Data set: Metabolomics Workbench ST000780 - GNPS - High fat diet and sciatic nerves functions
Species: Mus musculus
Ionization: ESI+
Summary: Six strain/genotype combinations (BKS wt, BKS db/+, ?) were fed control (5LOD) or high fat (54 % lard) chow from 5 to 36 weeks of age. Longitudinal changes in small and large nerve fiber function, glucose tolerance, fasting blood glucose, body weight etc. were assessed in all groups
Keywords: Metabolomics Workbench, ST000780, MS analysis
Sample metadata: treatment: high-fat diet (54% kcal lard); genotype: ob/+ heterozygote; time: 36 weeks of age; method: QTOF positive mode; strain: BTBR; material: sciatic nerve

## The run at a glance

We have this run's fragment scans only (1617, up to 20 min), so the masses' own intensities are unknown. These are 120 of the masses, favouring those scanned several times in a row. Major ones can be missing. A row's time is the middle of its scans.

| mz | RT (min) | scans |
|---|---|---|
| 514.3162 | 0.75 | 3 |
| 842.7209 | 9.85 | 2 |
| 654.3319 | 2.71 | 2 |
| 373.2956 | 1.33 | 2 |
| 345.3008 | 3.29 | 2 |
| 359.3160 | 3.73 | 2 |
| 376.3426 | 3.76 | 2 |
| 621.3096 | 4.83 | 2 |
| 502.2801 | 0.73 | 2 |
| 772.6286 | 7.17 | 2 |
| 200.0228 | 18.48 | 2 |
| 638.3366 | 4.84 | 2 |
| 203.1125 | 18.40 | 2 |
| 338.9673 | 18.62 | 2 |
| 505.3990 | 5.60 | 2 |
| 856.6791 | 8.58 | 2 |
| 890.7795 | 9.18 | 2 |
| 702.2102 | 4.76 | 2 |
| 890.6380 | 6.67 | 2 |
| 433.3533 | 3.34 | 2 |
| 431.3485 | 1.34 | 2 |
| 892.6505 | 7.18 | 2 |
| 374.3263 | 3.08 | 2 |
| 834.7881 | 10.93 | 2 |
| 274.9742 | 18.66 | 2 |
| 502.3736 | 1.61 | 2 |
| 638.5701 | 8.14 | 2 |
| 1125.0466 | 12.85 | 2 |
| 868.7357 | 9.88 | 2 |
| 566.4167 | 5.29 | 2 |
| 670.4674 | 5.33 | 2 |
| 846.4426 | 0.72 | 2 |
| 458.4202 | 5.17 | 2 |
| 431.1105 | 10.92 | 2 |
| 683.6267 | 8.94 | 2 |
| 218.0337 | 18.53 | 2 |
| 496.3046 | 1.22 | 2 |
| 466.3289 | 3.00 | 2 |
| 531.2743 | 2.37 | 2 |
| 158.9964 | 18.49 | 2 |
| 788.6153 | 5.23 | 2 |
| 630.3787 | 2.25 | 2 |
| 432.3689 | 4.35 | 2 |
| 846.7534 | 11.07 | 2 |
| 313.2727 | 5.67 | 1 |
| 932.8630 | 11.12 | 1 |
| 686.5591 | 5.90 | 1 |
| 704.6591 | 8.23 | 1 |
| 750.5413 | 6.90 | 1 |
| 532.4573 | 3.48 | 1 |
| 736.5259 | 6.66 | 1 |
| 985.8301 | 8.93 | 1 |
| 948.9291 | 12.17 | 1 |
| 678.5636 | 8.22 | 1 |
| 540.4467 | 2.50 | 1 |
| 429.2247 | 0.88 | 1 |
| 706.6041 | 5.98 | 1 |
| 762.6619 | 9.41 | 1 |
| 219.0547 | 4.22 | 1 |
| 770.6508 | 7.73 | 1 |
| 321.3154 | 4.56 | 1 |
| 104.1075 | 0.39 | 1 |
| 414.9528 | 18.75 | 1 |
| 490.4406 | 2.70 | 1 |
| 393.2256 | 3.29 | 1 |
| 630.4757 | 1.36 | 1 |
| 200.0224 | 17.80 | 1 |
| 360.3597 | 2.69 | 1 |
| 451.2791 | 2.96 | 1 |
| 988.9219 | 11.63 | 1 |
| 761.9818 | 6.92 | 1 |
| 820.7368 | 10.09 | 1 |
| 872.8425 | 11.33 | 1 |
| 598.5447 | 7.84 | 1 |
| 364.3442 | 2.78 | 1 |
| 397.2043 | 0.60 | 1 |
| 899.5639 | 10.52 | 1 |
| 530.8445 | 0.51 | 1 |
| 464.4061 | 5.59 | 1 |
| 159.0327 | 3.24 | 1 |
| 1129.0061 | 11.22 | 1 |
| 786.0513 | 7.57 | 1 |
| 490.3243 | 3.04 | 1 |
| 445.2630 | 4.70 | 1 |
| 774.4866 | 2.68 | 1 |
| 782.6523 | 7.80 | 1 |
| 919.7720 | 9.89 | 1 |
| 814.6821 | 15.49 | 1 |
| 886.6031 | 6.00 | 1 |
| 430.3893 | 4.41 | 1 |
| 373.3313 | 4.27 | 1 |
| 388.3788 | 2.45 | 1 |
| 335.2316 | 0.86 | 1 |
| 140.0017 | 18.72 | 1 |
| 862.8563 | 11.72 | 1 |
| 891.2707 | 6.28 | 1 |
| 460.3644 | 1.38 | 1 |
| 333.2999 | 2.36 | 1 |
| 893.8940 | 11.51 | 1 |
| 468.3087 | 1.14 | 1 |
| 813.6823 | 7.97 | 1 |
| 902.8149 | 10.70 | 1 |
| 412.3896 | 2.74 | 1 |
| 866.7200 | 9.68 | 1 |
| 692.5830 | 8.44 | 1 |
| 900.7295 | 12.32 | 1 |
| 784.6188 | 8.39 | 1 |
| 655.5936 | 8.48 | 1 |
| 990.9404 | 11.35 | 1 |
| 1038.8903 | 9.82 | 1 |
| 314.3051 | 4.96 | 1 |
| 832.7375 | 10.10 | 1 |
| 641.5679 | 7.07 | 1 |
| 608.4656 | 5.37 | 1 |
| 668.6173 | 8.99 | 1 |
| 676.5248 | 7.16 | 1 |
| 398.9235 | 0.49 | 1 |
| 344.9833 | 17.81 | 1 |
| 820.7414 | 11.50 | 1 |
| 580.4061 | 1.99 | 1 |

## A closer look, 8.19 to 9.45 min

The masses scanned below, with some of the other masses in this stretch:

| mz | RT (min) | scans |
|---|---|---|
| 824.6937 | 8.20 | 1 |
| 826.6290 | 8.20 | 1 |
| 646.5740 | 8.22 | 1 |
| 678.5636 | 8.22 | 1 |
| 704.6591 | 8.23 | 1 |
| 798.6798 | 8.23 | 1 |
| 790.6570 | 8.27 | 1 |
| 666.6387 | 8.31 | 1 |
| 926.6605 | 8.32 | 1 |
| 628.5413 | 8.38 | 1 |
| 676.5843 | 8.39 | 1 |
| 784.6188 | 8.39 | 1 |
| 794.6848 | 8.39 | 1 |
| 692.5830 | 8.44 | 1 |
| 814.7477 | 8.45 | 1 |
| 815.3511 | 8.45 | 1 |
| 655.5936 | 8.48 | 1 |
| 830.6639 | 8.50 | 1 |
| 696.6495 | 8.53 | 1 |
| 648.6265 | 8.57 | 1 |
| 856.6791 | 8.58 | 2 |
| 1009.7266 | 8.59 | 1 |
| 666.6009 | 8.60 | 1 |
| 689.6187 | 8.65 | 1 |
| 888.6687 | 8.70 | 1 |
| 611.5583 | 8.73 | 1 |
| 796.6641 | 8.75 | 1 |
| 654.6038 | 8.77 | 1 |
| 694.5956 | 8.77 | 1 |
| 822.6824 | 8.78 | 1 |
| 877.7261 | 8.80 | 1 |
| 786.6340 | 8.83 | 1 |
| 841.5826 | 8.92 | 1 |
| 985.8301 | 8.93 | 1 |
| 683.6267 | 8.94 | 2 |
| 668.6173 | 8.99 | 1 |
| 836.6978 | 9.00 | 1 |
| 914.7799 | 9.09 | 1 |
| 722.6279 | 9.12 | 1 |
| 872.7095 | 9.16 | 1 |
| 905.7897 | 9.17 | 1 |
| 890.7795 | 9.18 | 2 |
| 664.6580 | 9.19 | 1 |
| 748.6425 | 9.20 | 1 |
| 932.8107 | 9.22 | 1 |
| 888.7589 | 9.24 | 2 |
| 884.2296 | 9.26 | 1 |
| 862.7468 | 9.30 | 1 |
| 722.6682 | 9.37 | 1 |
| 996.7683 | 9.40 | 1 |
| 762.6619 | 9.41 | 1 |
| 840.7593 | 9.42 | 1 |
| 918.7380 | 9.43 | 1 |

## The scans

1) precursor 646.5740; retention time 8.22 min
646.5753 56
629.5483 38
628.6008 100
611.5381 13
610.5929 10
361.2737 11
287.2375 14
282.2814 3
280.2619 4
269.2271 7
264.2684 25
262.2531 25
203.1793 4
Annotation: Composition C41H76NO4+; not identified further. Likely class: Glycerolipids.
Annotated peaks: 262.2531 C18H32N+; 264.2684 C18H34N+; 269.2271 C20H29+; 287.2375 C20H31O+; 361.2737 C23H37O3+; 611.5381 C41H71O3+; 629.5483 C41H73O4+; 646.5753 C41H76NO4+ precursor

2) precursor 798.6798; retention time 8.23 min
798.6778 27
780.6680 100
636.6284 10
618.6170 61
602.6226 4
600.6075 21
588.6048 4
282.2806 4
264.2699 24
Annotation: Composition C47H92NO8+; not identified further. Likely class: Sphingolipids.
Annotated peaks: 264.2699 C18H34N+; 282.2806 C18H36NO+; 600.6075 C41H78NO+; 618.6170 C41H80NO2+; 636.6284 C41H82NO3+; 780.6680 C47H90NO7+; 798.6778 C47H92NO8+ precursor

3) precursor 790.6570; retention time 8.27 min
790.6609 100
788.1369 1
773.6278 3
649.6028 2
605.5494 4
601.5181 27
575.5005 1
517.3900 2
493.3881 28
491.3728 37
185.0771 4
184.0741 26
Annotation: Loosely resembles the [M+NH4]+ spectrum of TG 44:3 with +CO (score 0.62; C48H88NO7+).

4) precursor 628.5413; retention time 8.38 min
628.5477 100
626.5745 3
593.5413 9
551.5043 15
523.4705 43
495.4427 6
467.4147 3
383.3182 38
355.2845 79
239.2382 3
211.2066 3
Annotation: Ranked ion formulas (unconfirmed): C37H75NO4P+, score 0.13.

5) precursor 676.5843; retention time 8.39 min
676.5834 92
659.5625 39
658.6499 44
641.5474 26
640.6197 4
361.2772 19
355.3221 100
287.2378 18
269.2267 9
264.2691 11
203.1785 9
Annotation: [M+NH4]+ of DG 19:0_20:4, C42H74O5 (rule-based lipid annotation).
Annotated peaks: 203.1785 C15H23+; 264.2691 C18H34N+; 269.2267 C20H29+; 287.2378 C20H31O+; 355.3221 C22H43O3+; 641.5474 C42H73O4+; 659.5625 C42H75O5+; 676.5834 C42H78NO5+ precursor

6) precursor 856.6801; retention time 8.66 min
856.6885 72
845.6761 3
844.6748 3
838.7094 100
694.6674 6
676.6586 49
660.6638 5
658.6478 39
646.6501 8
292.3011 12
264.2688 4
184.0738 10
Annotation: Ion formula probably C49H95NO8P+.
Annotated peaks: 184.0738 C5H15NO4P+; 292.3011 C20H38N+; 646.6501 C43H84NO2+; 856.6885 C49H95NO8P+ precursor

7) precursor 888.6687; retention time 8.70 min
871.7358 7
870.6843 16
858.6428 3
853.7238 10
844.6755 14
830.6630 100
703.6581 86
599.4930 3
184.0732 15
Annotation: Fragments are those of a phosphatidylserine. Mass fits PS 43:1, C49H94NO10P, as [M+H]+.
Annotated peaks: 830.6630 C47H93NO8P+; 844.6755 C48H95NO8P+

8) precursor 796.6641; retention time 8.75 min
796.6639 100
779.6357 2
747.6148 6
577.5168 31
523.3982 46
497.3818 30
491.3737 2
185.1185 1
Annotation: C47H90NO8+; most likely C47H86O8 as [M+NH4]+. No structure assigned. Likely class: Glycerolipids.
Ranked candidates for C47H86O8 [M+NH4]+: 10% CCCCCCCCC=CCCCCCCCC(=O)OCC(COC(=O)CCCCCCCCCCCCCCC)OC(=O)CCCCCCCC(=O)OC (in silico); 8% CCCCCCCCC=CCCCCCCCC(=O)OC(COC(=O)CCCCCCCCCCCCCCC)COC(=O)CCCCCCCC(=O)OC (in silico); 82% not listed
Annotated peaks: 497.3818 C29H53O6+; 523.3982 C31H55O6+; 577.5168 C37H69O4+; 747.6148 C46H83O7+; 796.6639 C47H90NO8+ precursor

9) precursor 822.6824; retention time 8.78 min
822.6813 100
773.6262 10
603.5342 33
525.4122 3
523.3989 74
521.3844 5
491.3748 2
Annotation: C49H92NO8+; most likely C49H88O8 as [M+NH4]+. No structure assigned. Likely class: Glycerolipids.
Ranked candidates for C49H88O8 [M+NH4]+: 7% CCCCCCCCC=CCCCCCCCC(=O)OCC(COC(=O)CCCCCCCC=CCCCCCCCC)OC(=O)CCCCCCCC(=O)OC (in silico); 6% CCCCCCCCC=CCCCCCCCC(=O)OCC(COC(=O)CCCCCCCC(=O)OC)OC(=O)CCCCCCCC=CCCCCCCCC (in silico); 87% not listed
Annotated peaks: 521.3844 C31H53O6+; 523.3989 C31H55O6+; 603.5342 C39H71O4+; 773.6262 C48H85O7+; 822.6813 C49H92NO8+ precursor

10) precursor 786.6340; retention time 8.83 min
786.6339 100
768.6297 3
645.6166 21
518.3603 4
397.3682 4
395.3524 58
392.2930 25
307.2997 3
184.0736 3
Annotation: Composition C45H89NO7P+; not identified further. Likely class: Glycerophospholipids.
Annotated peaks: 184.0736 C5H15NO4P+; 307.2997 C21H39O+; 395.3524 C25H47O3+; 397.3682 C25H49O3+; 518.3603 C27H53NO6P+; 645.6166 C43H81O3+; 768.6297 C45H87NO6P+; 786.6339 C45H89NO7P+ precursor

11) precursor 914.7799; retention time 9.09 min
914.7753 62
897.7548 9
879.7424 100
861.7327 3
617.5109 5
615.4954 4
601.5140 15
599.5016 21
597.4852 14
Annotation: C57H104NO7+; most likely C57H100O7 as [M+NH4]+. No structure assigned. Likely class: Glycerolipids.
Annotated peaks: 597.4852 C39H65O4+; 599.5016 C39H67O4+; 617.5109 C39H69O5+; 879.7424 C57H99O6+; 897.7548 C57H101O7+; 914.7753 C57H104NO7+ precursor

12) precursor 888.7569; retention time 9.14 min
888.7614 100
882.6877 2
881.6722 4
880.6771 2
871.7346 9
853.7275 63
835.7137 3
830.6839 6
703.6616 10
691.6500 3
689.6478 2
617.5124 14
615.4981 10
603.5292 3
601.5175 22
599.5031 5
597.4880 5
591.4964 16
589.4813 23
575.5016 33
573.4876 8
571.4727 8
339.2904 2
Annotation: C55H102NO7+; most likely C55H98O7 as [M+NH4]+. No structure assigned. Likely class: Glycerolipids.
Annotated peaks: 571.4727 C37H63O4+; 573.4876 C37H65O4+; 575.5016 C37H67O4+; 589.4813 C37H65O5+; 591.4964 C37H67O5+; 599.5031 C39H67O4+; 601.5175 C39H69O4+; 615.4981 C39H67O5+; 617.5124 C39H69O5+; 703.6616 C46H87O4+; 830.6839 C51H92NO7+; 835.7137 C55H95O5+; 853.7275 C55H97O6+; 871.7346 C55H99O7+; 888.7614 C55H102NO7+ precursor

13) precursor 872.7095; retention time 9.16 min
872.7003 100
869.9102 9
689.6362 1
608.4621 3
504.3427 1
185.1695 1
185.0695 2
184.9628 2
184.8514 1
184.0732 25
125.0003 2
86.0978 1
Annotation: phosphatidylcholine; PC 42:1; C50H98NO8P; [M+H]+.
Annotated peaks: 125.0003 C2H6O4P+; 184.0732 C5H15NO4P+; 504.3427 C26H51NO6P+; 608.4621 C32H67NO7P+

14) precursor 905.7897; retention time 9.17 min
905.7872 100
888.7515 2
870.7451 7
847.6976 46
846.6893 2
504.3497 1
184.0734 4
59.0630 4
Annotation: Ion formula probably C55H105N2O7+. This ion alone may not settle the call.

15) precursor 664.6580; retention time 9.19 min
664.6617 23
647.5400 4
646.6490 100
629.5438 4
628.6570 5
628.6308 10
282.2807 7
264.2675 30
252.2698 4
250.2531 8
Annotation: [M+H]+ of Cer 18:1;O2/25:0, C43H85NO3 (rule-based lipid annotation).
Annotated peaks: 250.2531 C17H32N+; 252.2698 C17H34N+; 264.2675 C18H34N+; 282.2807 C18H36NO+; 646.6490 C43H84NO2+; 664.6617 C43H86NO3+ precursor

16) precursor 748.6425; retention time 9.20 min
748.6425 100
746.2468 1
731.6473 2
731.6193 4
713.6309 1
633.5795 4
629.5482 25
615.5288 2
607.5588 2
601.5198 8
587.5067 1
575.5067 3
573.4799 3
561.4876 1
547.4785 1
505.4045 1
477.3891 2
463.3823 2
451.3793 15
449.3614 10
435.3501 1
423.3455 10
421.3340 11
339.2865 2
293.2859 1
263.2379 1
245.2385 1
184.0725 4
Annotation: [M+NH4]+ of TG 43:3, C46H82O6 (rule-based lipid annotation). Only the total of carbons and double bonds is known.
Annotated peaks: 263.2379 C18H31O+; 293.2859 C20H37O+; 421.3340 C26H45O4+; 423.3455 C26H47O4+; 435.3501 C27H47O4+; 449.3614 C28H49O4+; 451.3793 C28H51O4+; 463.3823 C29H51O4+; 561.4876 C36H65O4+; 573.4799 C36H63NO4+•; 575.5067 C37H67O4+; 601.5198 C39H69O4+; 629.5482 C41H73O4+; 633.5795 C41H77O4+; 731.6193 C46H83O6+; 748.6425 C46H86NO6+ precursor

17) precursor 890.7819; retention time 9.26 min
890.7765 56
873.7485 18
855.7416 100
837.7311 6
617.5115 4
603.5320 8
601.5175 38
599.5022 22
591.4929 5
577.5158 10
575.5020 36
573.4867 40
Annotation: Ion formula probably C55H104NO7+.
Annotated peaks: 573.4867 C37H65O4+; 575.5020 C37H67O4+; 601.5175 C39H69O4+; 603.5320 C39H71O4+; 617.5115 C39H69O5+; 837.7311 C55H97O5+; 855.7416 C55H99O6+; 890.7765 C55H104NO7+ precursor

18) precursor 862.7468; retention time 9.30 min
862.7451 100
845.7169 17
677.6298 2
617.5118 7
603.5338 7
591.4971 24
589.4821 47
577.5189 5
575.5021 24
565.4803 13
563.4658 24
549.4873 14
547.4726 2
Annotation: Composition C53H100NO7+; not identified further. Likely class: Glycerolipids.
Annotated peaks: 547.4726 C35H63O4+; 549.4873 C35H65O4+; 563.4658 C35H63O5+; 565.4803 C35H65O5+; 575.5021 C37H67O4+; 577.5189 C37H69O4+; 589.4821 C37H65O5+; 591.4971 C37H67O5+; 603.5338 C39H71O4+; 617.5118 C39H69O5+; 862.7451 C53H100NO7+ precursor

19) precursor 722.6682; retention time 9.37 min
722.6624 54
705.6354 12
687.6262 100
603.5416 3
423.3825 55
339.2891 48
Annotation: C45H88NO5+; most likely C45H84O5 as [M+NH4]+. No structure assigned. Likely class: Glycerolipids.
Annotated peaks: 339.2891 C21H39O3+; 423.3825 C27H51O3+; 687.6262 C45H83O4+; 722.6624 C45H88NO5+ precursor

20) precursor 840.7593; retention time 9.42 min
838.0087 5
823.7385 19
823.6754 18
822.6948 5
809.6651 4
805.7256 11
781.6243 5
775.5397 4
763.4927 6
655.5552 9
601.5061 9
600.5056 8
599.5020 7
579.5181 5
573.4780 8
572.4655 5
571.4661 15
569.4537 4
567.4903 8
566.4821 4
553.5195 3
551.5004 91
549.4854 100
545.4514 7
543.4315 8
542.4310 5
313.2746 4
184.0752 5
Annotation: Neutral losses: NH3 to 823.7385, H2O + NH3 to 805.7256.

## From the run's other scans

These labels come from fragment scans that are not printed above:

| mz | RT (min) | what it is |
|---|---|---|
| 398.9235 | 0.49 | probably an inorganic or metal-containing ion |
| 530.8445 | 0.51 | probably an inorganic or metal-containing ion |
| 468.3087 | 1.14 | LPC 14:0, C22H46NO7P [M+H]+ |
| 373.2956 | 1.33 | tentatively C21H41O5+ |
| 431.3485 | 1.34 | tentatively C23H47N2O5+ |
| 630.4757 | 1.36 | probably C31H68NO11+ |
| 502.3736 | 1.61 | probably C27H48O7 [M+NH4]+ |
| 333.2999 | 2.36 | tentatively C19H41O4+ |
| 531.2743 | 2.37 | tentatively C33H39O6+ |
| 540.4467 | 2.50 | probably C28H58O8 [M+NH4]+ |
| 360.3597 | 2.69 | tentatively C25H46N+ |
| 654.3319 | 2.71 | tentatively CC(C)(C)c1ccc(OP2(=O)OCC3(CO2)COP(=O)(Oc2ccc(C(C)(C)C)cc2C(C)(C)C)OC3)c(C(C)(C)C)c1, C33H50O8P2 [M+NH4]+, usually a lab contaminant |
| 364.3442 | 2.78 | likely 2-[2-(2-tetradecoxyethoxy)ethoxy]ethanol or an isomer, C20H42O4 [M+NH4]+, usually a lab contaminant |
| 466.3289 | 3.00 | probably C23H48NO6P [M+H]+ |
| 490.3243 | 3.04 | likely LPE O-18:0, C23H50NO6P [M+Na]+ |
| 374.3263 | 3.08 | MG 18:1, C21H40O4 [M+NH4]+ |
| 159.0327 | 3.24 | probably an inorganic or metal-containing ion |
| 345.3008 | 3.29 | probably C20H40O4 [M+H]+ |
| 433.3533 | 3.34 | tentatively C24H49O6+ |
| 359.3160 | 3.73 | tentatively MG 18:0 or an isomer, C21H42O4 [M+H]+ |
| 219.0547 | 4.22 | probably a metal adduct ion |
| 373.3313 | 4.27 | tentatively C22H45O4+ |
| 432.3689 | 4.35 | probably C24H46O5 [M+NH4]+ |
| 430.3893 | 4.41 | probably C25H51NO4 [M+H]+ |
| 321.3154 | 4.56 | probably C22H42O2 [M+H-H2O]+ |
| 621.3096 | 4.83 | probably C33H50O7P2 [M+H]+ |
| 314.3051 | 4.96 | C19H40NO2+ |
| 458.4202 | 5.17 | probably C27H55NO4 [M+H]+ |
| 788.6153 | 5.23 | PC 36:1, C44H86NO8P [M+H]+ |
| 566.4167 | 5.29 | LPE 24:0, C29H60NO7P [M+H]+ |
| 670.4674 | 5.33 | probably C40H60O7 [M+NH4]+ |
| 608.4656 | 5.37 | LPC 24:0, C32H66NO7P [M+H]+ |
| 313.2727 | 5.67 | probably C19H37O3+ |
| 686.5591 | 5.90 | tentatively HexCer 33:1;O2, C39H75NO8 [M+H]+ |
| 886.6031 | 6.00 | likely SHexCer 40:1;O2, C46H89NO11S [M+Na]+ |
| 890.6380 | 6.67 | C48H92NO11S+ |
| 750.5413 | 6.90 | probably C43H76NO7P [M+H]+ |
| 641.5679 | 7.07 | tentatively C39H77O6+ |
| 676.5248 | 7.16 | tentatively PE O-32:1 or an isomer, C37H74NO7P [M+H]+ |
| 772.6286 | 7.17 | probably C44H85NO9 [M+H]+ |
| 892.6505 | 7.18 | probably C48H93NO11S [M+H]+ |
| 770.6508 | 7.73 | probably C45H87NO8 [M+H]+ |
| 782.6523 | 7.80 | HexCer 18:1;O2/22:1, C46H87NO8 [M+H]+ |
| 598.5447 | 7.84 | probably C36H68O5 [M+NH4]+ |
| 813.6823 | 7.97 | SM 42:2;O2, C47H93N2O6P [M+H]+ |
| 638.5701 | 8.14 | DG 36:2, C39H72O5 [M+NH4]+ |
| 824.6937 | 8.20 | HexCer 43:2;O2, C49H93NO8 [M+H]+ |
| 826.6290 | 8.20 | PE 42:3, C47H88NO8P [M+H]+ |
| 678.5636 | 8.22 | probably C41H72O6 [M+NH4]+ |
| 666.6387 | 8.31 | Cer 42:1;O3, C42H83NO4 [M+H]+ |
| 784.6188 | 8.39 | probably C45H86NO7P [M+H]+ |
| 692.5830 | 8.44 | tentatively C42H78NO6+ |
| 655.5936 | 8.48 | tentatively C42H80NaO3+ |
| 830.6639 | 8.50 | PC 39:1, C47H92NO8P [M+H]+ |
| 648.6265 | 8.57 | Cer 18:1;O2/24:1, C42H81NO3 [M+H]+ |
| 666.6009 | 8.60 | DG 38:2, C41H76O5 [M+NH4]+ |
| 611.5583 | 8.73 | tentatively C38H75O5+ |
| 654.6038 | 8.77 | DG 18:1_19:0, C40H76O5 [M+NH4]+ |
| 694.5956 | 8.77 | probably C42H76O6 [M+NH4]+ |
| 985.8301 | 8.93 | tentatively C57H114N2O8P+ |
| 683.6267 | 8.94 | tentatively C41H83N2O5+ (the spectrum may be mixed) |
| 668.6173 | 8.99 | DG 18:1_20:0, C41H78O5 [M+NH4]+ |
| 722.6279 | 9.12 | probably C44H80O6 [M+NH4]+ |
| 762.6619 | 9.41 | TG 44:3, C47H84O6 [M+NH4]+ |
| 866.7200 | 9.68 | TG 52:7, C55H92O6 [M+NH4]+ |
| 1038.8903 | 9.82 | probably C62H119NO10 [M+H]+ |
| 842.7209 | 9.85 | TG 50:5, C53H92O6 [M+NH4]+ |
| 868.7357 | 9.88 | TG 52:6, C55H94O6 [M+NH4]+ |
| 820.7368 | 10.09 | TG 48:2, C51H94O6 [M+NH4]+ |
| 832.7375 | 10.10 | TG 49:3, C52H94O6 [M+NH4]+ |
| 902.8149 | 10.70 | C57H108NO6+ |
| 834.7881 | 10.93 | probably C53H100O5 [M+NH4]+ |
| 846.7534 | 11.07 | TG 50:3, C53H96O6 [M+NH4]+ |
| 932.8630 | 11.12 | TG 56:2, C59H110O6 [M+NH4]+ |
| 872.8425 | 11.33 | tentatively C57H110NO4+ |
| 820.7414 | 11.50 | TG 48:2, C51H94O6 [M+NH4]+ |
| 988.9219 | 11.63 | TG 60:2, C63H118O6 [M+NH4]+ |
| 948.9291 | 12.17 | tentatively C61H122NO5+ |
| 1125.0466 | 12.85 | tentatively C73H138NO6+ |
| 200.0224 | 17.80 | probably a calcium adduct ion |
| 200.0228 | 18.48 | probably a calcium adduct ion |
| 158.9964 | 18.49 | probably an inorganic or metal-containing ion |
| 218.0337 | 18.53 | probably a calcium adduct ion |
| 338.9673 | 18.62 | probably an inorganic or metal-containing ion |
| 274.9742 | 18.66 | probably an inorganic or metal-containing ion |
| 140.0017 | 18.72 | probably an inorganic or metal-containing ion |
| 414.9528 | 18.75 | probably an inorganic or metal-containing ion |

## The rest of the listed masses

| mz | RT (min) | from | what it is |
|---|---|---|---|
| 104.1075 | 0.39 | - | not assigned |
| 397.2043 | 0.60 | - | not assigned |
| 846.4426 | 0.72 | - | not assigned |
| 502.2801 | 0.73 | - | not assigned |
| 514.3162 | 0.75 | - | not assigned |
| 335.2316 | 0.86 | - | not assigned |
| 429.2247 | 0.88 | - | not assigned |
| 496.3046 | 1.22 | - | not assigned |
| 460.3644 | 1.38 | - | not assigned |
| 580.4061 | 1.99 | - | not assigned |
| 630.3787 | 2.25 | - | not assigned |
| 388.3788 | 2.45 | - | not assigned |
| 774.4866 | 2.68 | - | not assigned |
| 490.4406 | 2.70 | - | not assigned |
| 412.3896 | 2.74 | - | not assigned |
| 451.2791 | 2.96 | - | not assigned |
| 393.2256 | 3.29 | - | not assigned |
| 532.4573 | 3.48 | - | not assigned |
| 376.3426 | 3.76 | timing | probably [M+NH4]+ of the molecule that gives 359.3160 (tentatively MG 18:0 or an isomer) |
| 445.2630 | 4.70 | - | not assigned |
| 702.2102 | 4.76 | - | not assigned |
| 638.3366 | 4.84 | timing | probably [M+NH4]+ of the molecule that gives 621.3096 (C33H50O7P2) |
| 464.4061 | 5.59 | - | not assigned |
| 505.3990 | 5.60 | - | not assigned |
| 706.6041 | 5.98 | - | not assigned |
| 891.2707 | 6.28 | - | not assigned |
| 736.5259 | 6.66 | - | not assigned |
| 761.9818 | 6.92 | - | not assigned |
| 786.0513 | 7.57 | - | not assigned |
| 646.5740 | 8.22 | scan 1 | C41H76NO4+ |
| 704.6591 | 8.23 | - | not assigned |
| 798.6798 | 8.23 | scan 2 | C47H92NO8+ |
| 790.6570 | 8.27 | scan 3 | not assigned |
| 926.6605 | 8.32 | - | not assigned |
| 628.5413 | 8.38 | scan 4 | not assigned |
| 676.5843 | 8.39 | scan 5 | DG 19:0_20:4, C42H74O5 [M+NH4]+ |
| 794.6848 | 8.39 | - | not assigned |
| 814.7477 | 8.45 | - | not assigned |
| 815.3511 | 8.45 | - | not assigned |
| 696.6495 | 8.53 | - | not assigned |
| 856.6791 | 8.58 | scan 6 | tentatively C49H95NO8P+ |
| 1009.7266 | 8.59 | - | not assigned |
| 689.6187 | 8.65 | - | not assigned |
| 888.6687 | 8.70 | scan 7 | PS 43:1, C49H94NO10P [M+H]+ |
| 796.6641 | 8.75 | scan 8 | probably C47H86O8 [M+NH4]+ |
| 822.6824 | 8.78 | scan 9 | probably C49H88O8 [M+NH4]+ |
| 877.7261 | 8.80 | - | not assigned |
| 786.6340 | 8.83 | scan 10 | C45H89NO7P+ |
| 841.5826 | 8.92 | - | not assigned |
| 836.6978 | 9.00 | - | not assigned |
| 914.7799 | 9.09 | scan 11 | probably C57H100O7 [M+NH4]+ |
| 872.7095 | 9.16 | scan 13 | PC 42:1, C50H98NO8P [M+H]+ |
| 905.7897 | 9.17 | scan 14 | tentatively C55H105N2O7+ |
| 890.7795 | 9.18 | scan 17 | tentatively C55H104NO7+ |
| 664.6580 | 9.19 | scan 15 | Cer 18:1;O2/25:0, C43H85NO3 [M+H]+ |
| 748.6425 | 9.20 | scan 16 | TG 43:3, C46H82O6 [M+NH4]+ |
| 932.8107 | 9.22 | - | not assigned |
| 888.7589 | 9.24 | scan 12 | probably C55H98O7 [M+NH4]+ |
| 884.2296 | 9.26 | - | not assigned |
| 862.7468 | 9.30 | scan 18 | C53H100NO7+ |
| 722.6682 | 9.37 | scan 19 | probably C45H84O5 [M+NH4]+ |
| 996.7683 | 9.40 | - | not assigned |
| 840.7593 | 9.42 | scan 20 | not assigned |
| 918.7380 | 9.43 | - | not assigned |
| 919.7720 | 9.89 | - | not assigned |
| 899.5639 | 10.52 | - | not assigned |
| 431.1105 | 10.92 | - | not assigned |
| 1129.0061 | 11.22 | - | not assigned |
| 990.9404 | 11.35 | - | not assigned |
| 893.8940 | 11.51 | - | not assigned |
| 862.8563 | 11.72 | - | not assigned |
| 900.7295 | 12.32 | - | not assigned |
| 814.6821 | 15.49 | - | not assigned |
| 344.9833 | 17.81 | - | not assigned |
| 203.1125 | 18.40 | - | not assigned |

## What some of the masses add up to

- At 3.73 min, 2 masses probably come from one molecule, tentatively MG 18:0 or an isomer (C21H42O4): 359.3160 [M+H]+ and 376.3426 [M+NH4]+.
- At 4.83 min, 2 masses probably come from one molecule, C33H50O7P2: 621.3096 [M+H]+ and 638.3366 [M+NH4]+.